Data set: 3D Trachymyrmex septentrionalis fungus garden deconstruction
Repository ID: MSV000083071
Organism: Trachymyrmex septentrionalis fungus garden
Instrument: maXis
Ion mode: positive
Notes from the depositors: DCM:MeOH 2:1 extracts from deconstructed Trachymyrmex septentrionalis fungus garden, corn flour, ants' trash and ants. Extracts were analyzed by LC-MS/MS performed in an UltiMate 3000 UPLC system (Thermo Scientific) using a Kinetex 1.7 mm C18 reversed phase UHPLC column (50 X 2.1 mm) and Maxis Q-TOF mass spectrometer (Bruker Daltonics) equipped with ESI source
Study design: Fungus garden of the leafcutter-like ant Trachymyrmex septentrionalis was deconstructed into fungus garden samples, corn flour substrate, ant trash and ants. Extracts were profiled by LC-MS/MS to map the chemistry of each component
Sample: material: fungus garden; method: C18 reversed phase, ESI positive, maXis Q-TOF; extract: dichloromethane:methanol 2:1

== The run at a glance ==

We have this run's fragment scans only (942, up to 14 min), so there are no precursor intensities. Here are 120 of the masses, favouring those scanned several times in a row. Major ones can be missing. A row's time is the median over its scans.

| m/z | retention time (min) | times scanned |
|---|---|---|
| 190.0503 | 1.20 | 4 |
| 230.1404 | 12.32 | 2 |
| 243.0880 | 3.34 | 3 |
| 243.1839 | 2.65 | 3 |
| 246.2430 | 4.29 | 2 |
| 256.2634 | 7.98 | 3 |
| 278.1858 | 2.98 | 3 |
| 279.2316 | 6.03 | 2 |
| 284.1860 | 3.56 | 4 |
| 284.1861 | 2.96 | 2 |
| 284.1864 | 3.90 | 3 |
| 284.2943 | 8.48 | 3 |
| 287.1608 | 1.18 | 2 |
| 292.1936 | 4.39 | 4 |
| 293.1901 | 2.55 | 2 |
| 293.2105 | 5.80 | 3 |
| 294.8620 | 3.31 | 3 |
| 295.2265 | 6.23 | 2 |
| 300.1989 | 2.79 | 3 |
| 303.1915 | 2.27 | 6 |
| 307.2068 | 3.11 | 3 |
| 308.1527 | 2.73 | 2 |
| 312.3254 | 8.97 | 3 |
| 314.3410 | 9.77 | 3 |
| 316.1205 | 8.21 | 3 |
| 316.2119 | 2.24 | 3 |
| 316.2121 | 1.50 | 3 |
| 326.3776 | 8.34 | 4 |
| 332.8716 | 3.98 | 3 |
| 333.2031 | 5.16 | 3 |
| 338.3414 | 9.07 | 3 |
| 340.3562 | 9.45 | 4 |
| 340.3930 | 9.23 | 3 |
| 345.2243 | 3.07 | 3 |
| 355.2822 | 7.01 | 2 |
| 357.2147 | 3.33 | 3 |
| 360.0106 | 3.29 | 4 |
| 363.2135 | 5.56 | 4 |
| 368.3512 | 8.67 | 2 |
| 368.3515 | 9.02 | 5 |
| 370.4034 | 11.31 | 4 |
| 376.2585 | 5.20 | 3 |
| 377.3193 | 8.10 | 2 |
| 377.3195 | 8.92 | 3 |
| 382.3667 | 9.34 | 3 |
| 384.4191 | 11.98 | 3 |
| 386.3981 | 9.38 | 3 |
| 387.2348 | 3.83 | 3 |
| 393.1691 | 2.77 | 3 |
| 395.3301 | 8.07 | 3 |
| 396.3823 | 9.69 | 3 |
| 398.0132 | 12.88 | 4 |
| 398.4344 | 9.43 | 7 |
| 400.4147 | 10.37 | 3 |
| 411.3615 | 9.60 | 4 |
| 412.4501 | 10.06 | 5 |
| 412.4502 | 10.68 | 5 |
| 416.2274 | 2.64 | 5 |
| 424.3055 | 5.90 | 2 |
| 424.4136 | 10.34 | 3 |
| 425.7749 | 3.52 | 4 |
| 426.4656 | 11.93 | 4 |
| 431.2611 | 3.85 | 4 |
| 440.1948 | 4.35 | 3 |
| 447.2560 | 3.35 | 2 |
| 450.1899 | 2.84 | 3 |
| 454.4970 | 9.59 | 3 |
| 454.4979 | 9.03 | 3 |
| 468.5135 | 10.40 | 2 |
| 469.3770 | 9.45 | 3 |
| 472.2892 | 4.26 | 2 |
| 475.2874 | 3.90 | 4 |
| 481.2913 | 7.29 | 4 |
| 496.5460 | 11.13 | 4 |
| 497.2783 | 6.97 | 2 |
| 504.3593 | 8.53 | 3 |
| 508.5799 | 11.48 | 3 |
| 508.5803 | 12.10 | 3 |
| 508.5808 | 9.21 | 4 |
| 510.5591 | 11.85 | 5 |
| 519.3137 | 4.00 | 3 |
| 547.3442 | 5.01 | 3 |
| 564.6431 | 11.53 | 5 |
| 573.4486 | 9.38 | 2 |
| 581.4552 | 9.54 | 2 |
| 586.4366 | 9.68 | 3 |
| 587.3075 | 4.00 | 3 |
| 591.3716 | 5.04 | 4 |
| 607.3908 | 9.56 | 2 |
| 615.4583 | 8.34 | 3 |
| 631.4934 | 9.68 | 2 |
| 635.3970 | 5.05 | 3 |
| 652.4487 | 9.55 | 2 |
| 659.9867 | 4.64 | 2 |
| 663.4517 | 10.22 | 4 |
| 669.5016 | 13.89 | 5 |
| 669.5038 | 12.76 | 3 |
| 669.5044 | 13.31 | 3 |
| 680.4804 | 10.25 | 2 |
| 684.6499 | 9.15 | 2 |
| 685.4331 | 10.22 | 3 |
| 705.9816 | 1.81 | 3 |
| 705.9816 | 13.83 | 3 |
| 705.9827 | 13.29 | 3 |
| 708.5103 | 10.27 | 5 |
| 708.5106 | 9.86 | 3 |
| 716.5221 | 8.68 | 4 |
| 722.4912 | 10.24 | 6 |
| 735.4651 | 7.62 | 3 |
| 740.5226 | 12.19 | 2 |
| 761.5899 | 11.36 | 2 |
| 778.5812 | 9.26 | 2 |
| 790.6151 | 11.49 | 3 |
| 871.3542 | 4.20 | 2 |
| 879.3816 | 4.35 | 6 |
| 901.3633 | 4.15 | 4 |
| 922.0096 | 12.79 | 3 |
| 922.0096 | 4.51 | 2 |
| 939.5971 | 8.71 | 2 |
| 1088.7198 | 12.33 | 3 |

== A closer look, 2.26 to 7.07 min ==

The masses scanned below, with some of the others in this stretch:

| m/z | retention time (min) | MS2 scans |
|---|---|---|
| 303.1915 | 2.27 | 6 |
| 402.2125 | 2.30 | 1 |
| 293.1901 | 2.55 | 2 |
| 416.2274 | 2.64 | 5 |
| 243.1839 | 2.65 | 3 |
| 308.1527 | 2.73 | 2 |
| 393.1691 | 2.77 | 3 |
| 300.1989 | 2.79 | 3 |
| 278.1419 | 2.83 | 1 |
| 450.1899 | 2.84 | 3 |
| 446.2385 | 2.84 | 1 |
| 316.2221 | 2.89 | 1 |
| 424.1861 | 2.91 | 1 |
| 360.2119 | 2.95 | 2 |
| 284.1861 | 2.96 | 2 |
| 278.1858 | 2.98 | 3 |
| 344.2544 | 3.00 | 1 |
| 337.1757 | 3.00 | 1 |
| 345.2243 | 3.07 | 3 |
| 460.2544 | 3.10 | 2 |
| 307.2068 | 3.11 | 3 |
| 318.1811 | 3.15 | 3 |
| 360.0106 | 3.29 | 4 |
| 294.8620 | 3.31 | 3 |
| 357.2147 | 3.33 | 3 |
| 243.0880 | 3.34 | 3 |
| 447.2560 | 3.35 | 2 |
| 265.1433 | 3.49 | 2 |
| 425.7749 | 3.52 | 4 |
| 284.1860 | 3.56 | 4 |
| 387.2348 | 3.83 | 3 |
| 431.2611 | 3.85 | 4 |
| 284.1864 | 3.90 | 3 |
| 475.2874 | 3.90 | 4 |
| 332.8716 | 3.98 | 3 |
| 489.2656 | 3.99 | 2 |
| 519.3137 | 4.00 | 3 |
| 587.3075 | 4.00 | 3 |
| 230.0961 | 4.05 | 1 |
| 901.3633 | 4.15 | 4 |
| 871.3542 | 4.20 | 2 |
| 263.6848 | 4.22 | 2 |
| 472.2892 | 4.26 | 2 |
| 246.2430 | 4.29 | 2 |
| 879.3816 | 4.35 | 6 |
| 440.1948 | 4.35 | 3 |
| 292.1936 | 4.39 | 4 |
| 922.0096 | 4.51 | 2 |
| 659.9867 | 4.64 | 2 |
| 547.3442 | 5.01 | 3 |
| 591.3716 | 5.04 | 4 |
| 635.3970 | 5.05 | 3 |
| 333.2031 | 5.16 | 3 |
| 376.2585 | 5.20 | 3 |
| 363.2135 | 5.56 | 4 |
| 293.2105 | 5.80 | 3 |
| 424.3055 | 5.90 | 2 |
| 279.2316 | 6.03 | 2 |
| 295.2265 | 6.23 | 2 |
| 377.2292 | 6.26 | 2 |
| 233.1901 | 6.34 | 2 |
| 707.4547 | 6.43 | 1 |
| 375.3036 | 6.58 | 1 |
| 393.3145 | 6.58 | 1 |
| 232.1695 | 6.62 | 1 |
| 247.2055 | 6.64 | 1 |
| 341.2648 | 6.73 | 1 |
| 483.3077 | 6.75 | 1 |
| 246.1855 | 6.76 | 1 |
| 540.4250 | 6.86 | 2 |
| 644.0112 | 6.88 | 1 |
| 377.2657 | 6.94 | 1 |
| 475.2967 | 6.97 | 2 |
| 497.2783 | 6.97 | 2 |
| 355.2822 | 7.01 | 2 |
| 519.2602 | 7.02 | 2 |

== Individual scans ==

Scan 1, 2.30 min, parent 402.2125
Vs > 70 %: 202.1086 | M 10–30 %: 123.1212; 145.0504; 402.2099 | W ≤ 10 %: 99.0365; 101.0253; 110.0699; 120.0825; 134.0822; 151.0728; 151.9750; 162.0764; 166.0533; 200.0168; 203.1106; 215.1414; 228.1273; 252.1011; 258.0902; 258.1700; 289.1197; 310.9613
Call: C19H32NO8+; most likely C19H31NO8 as [M+H]+. No structure assigned. Estimated probability 0.93. Class: Carboxylic acids and derivatives.
Structure candidates for C19H31NO8 [M+H]+, most likely first:
  CC1(C)CC(OC(=O)CCC(=O)O)CC(C)(C)N1CCOC(=O)CCC(=O)O (in silico): 22%
  other: 78%
Peak formulas, by exact mass:
  145.0504 = C6H9O4+
  162.0764 = C6H12NO4+
  202.1086 = C9H16NO4+
  402.2099 = C19H32NO8+ (precursor)

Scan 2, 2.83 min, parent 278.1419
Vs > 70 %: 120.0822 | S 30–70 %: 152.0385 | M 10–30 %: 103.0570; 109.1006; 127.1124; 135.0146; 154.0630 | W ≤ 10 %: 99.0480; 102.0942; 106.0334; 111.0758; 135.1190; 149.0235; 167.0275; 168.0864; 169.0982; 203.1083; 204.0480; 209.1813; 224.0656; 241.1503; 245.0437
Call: C12H24NO4S+; most likely C12H23NO4S as [M+H]+. No structure assigned. Estimated probability 0.90. Class: Carboxylic acids and derivatives. A better scan would help confirm this.
Structure candidates for C12H23NO4S [M+H]+, most likely first:
  CCCCCCCC(=O)S(=O)CCC(N)C(=O)O (in silico): 14%
  other: 86%
Peak formulas, by exact mass:
  103.0570 = C5H11S+
  106.0334 = C3H8NOS+
  109.1006 = C8H13+
  120.0822 = C8H10N+
  127.1124 = C8H15O+
  135.0146 = C7H5NS+•
  152.0385 = C4H10NO3S+

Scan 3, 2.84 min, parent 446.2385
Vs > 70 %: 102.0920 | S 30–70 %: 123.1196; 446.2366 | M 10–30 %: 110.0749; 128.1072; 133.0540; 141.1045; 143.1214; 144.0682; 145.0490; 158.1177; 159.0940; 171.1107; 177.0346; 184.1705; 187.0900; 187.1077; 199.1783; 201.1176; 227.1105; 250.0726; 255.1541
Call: No formula scored well. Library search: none.

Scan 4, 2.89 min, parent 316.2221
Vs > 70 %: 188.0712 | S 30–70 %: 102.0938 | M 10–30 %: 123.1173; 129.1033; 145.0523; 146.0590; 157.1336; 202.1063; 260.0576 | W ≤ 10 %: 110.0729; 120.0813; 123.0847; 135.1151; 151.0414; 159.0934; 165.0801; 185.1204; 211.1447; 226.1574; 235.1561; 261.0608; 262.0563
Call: Small ions: 129.1033 C6H13N2O+, 123.1173 C9H15+. No formula scored well. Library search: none.

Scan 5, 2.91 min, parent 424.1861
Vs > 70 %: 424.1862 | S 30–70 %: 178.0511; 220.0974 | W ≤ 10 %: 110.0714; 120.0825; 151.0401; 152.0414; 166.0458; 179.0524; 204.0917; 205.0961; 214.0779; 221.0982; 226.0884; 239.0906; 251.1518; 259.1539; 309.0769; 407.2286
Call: C23H26N3O5+; most likely C23H25N3O5 as [M+H]+. No structure assigned. Estimated probability 0.80.
Peak formulas, by exact mass:
  151.0401 = C8H7O3+
  178.0511 = C9H8NO3+
  220.0974 = C12H14NO3+
  309.0769 = C18H13O5+
  424.1862 = C23H26N3O5+ (precursor)

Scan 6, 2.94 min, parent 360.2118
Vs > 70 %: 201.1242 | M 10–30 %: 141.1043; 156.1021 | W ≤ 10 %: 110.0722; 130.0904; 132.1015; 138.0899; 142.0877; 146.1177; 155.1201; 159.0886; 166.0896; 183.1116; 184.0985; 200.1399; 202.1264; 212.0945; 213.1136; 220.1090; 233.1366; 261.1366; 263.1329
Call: C16H30N3O6+; most likely C16H29N3O6 as [M+H]+. No structure assigned. Estimated probability 0.71.
Peak formulas, by exact mass:
  110.0722 = C5H8N3+
  132.1015 = C6H14NO2+
  142.0877 = C7H12NO2+
  156.1021 = C8H14NO2+
  184.0985 = C9H14NO3+
  200.1399 = C9H18N3O2+
  201.1242 = C9H17N2O3+
  213.1136 = C11H17O4+

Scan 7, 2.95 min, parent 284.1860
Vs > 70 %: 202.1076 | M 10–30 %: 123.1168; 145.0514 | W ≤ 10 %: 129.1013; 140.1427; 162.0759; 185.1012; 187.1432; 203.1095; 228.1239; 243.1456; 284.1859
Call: Ion formula probably C15H26NO4+. A better scan would help confirm this. Estimated probability 0.85.
Peak formulas, by exact mass:
  123.1168 = C9H15+
  202.1076 = C9H16NO4+ (C6H10 lost)
  284.1859 = C15H26NO4+ (precursor)

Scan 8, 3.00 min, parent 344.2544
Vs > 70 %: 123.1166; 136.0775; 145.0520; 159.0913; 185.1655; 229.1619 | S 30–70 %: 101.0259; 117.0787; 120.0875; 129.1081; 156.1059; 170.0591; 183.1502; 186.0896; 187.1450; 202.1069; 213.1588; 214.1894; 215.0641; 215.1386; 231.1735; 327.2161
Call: Ion formula probably C17H34N3O4+. A better scan would help confirm this.

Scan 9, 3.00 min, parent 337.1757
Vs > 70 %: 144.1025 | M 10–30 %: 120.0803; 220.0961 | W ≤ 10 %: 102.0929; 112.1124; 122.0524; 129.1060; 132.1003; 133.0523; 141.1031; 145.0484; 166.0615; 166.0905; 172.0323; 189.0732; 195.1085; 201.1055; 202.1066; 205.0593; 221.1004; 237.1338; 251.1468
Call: Ion formula probably C17H25N2O5+. Estimated probability 0.60.
Peak formulas, by exact mass:
  112.1124 = C7H14N+
  120.0803 = C8H10N+
  141.1031 = C7H13N2O+
  144.1025 = C7H14NO2+
  220.0961 = C12H14NO3+

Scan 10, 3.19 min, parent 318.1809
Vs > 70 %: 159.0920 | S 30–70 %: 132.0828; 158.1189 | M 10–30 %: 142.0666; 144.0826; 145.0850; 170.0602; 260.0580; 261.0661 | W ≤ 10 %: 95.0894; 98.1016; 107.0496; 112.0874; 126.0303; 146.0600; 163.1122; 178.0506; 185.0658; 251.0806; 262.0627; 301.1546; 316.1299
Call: C17H24N3O3+; most likely C17H23N3O3 as [M+H]+. No structure assigned. Estimated probability 0.95. Class: Carboxylic acids and derivatives.
Structure candidates for C17H23N3O3 [M+H]+, most likely first:
  tryptophylisoleucine, CCC(C)C(NC(=O)C(N)Cc1c[nH]c2ccccc12)C(=O)O: 29%
  CC(C)CC(NC(=O)C(N)Cc1c[nH]c2ccccc12)C(=O)O: 17%
  other: 54%
Peak formulas, by exact mass:
  107.0496 = C7H7O+
  112.0874 = C5H10N3+
  126.0303 = C4H4N3O2+
  142.0666 = C10H8N+
  146.0600 = C9H8NO+
  158.1189 = C8H16NO2+
  159.0920 = C10H11N2+
  163.1122 = C11H15O+
  170.0602 = C11H8NO+
  178.0506 = C9H8NO3+
  301.1546 = C17H21N2O3+ (NH3 lost)

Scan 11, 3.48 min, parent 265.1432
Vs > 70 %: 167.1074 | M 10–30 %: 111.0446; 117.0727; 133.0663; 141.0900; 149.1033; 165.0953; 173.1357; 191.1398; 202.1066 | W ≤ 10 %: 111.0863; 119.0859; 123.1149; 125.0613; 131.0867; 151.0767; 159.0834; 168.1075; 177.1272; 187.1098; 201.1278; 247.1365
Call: C15H21O4+; most likely C15H20O4 as [M+H]+. No structure assigned. Estimated probability 0.90.
Peak formulas, by exact mass:
  111.0446 = C6H7O2+
  119.0859 = C9H11+
  131.0867 = C10H11+
  133.0663 = C9H9O+
  151.0767 = C9H11O2+
  167.1074 = C10H15O2+ (C5H6O2 lost)
  177.1272 = C12H17O+ (C3H4O3 lost)
  201.1278 = C14H17O+ (CH2O2 + H2O lost)

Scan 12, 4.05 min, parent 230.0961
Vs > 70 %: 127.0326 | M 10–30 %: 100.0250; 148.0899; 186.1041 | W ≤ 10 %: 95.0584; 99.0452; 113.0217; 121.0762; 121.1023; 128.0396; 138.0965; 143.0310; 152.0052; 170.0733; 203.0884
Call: The ion is C9H16N3O2S+. Estimated probability 0.92. Class: Carboxylic acids and derivatives.
Peak formulas, by exact mass:
  99.0452 = C5H7O2+
  121.0762 = C7H9N2+
  127.0326 = C5H7N2S+
  148.0899 = C5H14N3S+ (C4H2O2 lost)

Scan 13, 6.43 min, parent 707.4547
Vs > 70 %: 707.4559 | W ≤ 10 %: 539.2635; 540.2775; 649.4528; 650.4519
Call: Ion formula probably C34H68NaO13+.

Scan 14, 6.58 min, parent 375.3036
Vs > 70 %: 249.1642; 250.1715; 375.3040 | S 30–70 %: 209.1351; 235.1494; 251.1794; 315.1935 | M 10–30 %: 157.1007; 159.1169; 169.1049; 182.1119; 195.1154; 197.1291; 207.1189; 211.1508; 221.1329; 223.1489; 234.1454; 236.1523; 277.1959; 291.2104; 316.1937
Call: Ion formula probably C28H39+. Another ion of the same compound would help confirm this. Estimated probability 0.82.
Peak formulas, by exact mass:
  157.1007 = C12H13+
  159.1169 = C12H15+
  207.1189 = C16H15+
  221.1329 = C17H17+
  223.1489 = C17H19+
  235.1494 = C18H19+
  249.1642 = C19H21+
  250.1715 = C19H22+•
  251.1794 = C19H23+
  277.1959 = C21H25+ (C7H14 lost)
  291.2104 = C22H27+ (C6H12 lost)
  375.3040 = C28H39+ (precursor)

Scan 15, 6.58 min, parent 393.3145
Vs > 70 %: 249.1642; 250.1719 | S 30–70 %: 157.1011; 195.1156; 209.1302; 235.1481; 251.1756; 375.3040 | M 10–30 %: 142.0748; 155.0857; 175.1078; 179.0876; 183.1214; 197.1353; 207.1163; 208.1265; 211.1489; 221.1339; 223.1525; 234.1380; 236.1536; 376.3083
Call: Ion formula probably C28H41O+. Estimated probability 0.86.
Peak formulas, by exact mass:
  155.0857 = C12H11+
  157.1011 = C12H13+
  207.1163 = C16H15+
  208.1265 = C16H16+•
  211.1489 = C16H19+
  221.1339 = C17H17+
  235.1481 = C18H19+
  249.1642 = C19H21+
  250.1719 = C19H22+•
  375.3040 = C28H39+ (H2O lost)

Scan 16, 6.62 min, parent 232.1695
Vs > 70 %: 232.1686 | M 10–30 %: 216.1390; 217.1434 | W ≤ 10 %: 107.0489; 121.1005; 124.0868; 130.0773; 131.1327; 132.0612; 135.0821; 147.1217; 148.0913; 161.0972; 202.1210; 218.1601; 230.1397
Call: The ion is C15H22NO+. A better scan would help confirm this.

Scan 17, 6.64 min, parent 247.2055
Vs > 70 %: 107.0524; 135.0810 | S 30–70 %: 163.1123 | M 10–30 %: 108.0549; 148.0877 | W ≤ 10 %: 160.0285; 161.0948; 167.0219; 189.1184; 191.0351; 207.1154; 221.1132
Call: Ion formula probably C17H27O+. Estimated probability 0.64.
Peak formulas, by exact mass:
  135.0810 = C9H11O+
  163.1123 = C11H15O+ (C6H12 lost)

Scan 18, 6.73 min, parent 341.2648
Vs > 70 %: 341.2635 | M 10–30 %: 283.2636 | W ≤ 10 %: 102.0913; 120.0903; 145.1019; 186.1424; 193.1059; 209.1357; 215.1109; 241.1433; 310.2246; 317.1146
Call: Losses from the precursor: CH5N to 310.2246. No formula scored well. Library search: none.

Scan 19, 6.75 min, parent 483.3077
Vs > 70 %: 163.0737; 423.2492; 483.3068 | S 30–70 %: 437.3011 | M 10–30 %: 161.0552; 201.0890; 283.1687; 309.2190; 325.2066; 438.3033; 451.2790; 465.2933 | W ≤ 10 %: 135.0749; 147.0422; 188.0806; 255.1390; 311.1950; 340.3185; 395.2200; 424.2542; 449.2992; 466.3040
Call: No formula scored well. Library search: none.

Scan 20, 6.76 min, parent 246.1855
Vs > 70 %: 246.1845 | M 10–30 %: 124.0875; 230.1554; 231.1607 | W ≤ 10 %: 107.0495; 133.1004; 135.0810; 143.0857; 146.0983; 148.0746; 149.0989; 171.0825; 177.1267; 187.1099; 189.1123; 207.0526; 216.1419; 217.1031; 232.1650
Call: The ion is C16H24NO+. A better scan would help confirm this.

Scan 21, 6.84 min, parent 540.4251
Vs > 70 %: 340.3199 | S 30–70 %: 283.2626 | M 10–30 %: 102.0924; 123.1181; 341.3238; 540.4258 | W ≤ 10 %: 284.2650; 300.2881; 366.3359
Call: C31H58NO6+; most likely C31H57NO6 as [M+H]+. No structure assigned. Estimated probability 0.81. Class: Fatty Acyls.
Structure candidates for C31H57NO6 [M+H]+, most likely first:
  CCCCCCCCCCCCCCCC(=O)OCCN1C(C)(C)CC(OC(=O)CCC(=O)O)CC1(C)C (in silico): 23%
  other: 77%
Peak formulas, by exact mass:
  102.0924 = C5H12NO+
  123.1181 = C9H15+
  283.2626 = C18H35O2+
  340.3199 = C21H42NO2+
  366.3359 = C23H44NO2+
  540.4258 = C31H58NO6+ (precursor)

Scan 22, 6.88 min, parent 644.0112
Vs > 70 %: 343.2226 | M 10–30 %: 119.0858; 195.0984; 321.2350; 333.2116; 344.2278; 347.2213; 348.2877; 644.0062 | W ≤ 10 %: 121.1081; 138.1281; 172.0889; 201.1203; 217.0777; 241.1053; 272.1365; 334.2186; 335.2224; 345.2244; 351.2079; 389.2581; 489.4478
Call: Small ions: 138.1281 C9H16N+, 119.0858 C9H11+. No formula scored well. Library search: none.

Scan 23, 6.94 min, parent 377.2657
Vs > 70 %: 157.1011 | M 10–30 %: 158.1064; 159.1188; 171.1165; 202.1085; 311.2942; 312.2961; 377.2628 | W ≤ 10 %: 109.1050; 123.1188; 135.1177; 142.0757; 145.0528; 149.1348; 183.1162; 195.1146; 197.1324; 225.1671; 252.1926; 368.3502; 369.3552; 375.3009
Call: Likely the lipid MG 18:2 (C21H38O4, [M+Na]+). Another ion of the same compound would help confirm this. Estimated probability 0.89.
Peak formulas, by exact mass:
  135.1177 = C10H15+
  157.1011 = C12H13+
  171.1165 = C13H15+
  197.1324 = C15H17+

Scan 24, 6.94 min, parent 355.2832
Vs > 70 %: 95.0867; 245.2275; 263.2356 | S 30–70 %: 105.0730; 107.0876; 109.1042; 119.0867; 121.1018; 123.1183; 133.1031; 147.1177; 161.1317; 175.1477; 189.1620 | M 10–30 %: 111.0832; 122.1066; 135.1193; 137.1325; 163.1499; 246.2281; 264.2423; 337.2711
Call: Comes out with scan 23, and the two masses fit one molecule, C21H38O4, as [M+Na]+ there and [M+H]+ here. The ion is then C21H39O4+.

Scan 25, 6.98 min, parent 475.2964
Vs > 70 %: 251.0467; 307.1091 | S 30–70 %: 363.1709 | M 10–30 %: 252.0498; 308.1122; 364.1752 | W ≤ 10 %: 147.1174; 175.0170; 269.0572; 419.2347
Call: C28H44O4P+; most likely C28H43O4P as [M+H]+. No structure assigned. Estimated probability 0.90. Class: Organic phosphoric acids and derivatives.
Peak formulas, by exact mass:
  251.0467 = C12H12O4P+
  307.1091 = C16H20O4P+
  363.1709 = C20H28O4P+

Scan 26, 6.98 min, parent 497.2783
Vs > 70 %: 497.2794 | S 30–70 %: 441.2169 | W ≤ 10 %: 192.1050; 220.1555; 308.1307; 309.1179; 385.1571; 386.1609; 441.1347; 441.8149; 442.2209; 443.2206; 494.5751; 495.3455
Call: Elutes with scan 25, and together they fit one molecule, C28H43O4P, as [M+H]+ there and [M+Na]+ here. Without that clue: Tentatively Cc1c(C)c(S(=O)(=O)NC(N)=NCCCC(N)C(=O)OC(C)(C)C)c(C)c2c1OC(C)(C)CC2 (C24H40N4O5S, [M+H]+). A better scan would help confirm this. Estimated probability 0.52.
Structure candidates for C24H40N4O5S [M+H]+, most likely first:
  Cc1c(C)c(S(=O)(=O)NC(N)=NCCCC(N)C(=O)OC(C)(C)C)c(C)c2c1OC(C)(C)CC2: 52%
  other: 48%
Peak formulas, by exact mass:
  309.1179 = C16H21O4S+
  385.1571 = C16H25N4O5S+
  441.2169 = C20H33N4O5S+ (C4H8 lost)
  497.2794 = C24H41N4O5S+ (precursor)

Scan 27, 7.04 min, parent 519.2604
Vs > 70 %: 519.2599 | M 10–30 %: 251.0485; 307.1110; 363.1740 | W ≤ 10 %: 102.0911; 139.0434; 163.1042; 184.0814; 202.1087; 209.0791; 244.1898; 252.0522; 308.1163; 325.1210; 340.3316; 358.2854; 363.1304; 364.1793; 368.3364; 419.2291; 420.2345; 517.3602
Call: Comes out with scan 26, and the two masses fit one molecule, C24H40N4O5S, as [M+H]+ there and [M+Na]+ here. The ion is then C24H40N4NaO5S+.
Peak formulas, by exact mass:
  102.0911 = C5H12NO+
  139.0434 = C4H11O3S+
  202.1087 = C9H16NO4+
  420.2345 = C22H34N3O3S+ (C2H6NNaO2 lost)
  519.2599 = C24H40N4NaO5S+ (precursor)

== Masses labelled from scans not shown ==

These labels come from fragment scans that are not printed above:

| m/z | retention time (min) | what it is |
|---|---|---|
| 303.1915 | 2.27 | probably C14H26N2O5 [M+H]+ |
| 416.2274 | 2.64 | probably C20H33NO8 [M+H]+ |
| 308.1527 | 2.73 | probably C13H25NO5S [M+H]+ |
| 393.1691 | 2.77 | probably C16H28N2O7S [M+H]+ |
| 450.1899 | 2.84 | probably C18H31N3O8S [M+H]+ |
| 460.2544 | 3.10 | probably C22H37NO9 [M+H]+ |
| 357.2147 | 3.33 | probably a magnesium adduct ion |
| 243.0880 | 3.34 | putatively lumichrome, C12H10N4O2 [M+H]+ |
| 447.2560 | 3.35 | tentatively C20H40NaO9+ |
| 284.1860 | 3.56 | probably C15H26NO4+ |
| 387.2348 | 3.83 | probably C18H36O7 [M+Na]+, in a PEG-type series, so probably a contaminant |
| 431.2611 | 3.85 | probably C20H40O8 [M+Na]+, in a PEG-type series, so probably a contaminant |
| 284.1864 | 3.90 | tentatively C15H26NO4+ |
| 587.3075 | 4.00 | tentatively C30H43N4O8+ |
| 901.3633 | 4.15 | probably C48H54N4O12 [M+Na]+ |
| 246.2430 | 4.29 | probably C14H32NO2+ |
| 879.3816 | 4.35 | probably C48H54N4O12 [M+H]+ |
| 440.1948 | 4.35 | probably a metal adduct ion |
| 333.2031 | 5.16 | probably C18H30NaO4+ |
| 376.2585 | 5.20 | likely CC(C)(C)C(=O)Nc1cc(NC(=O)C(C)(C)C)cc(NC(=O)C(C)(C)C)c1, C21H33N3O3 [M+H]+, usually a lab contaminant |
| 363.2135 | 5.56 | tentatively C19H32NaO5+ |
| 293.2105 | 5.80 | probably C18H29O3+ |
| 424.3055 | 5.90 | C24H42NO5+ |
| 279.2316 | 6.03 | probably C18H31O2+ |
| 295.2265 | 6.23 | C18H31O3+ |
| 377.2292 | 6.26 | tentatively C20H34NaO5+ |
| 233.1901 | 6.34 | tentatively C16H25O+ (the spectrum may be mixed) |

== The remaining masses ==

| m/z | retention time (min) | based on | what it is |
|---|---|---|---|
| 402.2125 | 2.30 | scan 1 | probably C19H31NO8 [M+H]+ |
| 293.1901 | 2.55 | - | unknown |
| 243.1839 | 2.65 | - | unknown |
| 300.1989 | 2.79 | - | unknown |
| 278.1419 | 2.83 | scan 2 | probably C12H23NO4S [M+H]+ |
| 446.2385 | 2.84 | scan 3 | unknown |
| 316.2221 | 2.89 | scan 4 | unknown |
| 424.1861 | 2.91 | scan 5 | probably C23H25N3O5 [M+H]+ |
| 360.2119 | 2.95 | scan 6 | probably C16H29N3O6 [M+H]+ |
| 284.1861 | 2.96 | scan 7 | tentatively C15H26NO4+ |
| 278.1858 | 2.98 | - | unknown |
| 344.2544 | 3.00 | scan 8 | tentatively C17H34N3O4+ |
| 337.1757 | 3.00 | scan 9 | tentatively C17H25N2O5+ |
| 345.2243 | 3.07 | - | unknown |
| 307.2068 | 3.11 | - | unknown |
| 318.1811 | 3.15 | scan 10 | probably C17H23N3O3 [M+H]+ |
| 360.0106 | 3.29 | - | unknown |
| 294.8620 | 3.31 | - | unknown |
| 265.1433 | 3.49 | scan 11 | probably C15H20O4 [M+H]+ |
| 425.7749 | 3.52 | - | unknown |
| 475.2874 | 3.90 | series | probably an ethoxylated polymer, in a series with steps of C2H4O |
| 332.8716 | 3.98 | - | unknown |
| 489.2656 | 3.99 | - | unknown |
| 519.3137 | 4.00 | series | probably an ethoxylated polymer, in a series with steps of C2H4O |
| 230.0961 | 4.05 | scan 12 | C9H16N3O2S+ |
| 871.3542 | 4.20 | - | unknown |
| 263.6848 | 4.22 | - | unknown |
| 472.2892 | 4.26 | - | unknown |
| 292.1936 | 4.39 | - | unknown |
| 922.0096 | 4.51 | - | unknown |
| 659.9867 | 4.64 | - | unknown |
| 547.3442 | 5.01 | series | probably an ethoxylated polymer, in a series with steps of C2H4O |
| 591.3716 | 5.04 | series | probably an ethoxylated polymer, in a series with steps of C2H4O |
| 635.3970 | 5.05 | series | probably an ethoxylated polymer, in a series with steps of C2H4O |
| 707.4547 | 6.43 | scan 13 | tentatively C34H68NaO13+ |
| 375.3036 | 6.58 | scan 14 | tentatively C28H39+ |
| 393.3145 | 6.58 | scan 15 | tentatively C28H41O+ |
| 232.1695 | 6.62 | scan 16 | probably C15H22NO+ |
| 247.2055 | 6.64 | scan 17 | tentatively C17H27O+ |
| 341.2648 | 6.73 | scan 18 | unknown |
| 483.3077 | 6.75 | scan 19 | unknown |
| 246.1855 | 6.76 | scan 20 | probably C16H24NO+ |
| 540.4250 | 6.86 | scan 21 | probably C31H57NO6 [M+H]+ |
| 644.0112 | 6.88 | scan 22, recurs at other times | unknown (perhaps background, or a peak's tail) |
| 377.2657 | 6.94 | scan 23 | likely MG 18:2, C21H38O4 [M+Na]+ |
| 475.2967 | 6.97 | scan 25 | probably C28H43O4P [M+H]+ |
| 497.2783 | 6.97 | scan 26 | tentatively Cc1c(C)c(S(=O)(=O)NC(N)=NCCCC(N)C(=O)OC(C)(C)C)c(C)c2c1OC(C)(C)CC2, C24H40N4O5S [M+H]+ |
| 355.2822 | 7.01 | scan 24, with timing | probably [M+H]+ of the molecule that gives 377.2657 (likely MG 18:2) |
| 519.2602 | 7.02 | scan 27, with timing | probably [M+Na]+ of the molecule that gives 497.2783 (C24H40N4O5S) |

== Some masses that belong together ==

- At 6.94 min, 2 masses probably come from one molecule, likely MG 18:2 (C21H38O4): 377.2657 [M+Na]+ and 355.2822 [M+H]+.
- At 6.97 min, 2 masses probably come from one molecule, tentatively Cc1c(C)c(S(=O)(=O)NC(N)=NCCCC(N)C(=O)OC(C)(C)C)c(C)c2c1OC(C)(C)CC2 (C24H40N4O5S): 497.2783 [M+H]+ and 519.2602 [M+Na]+.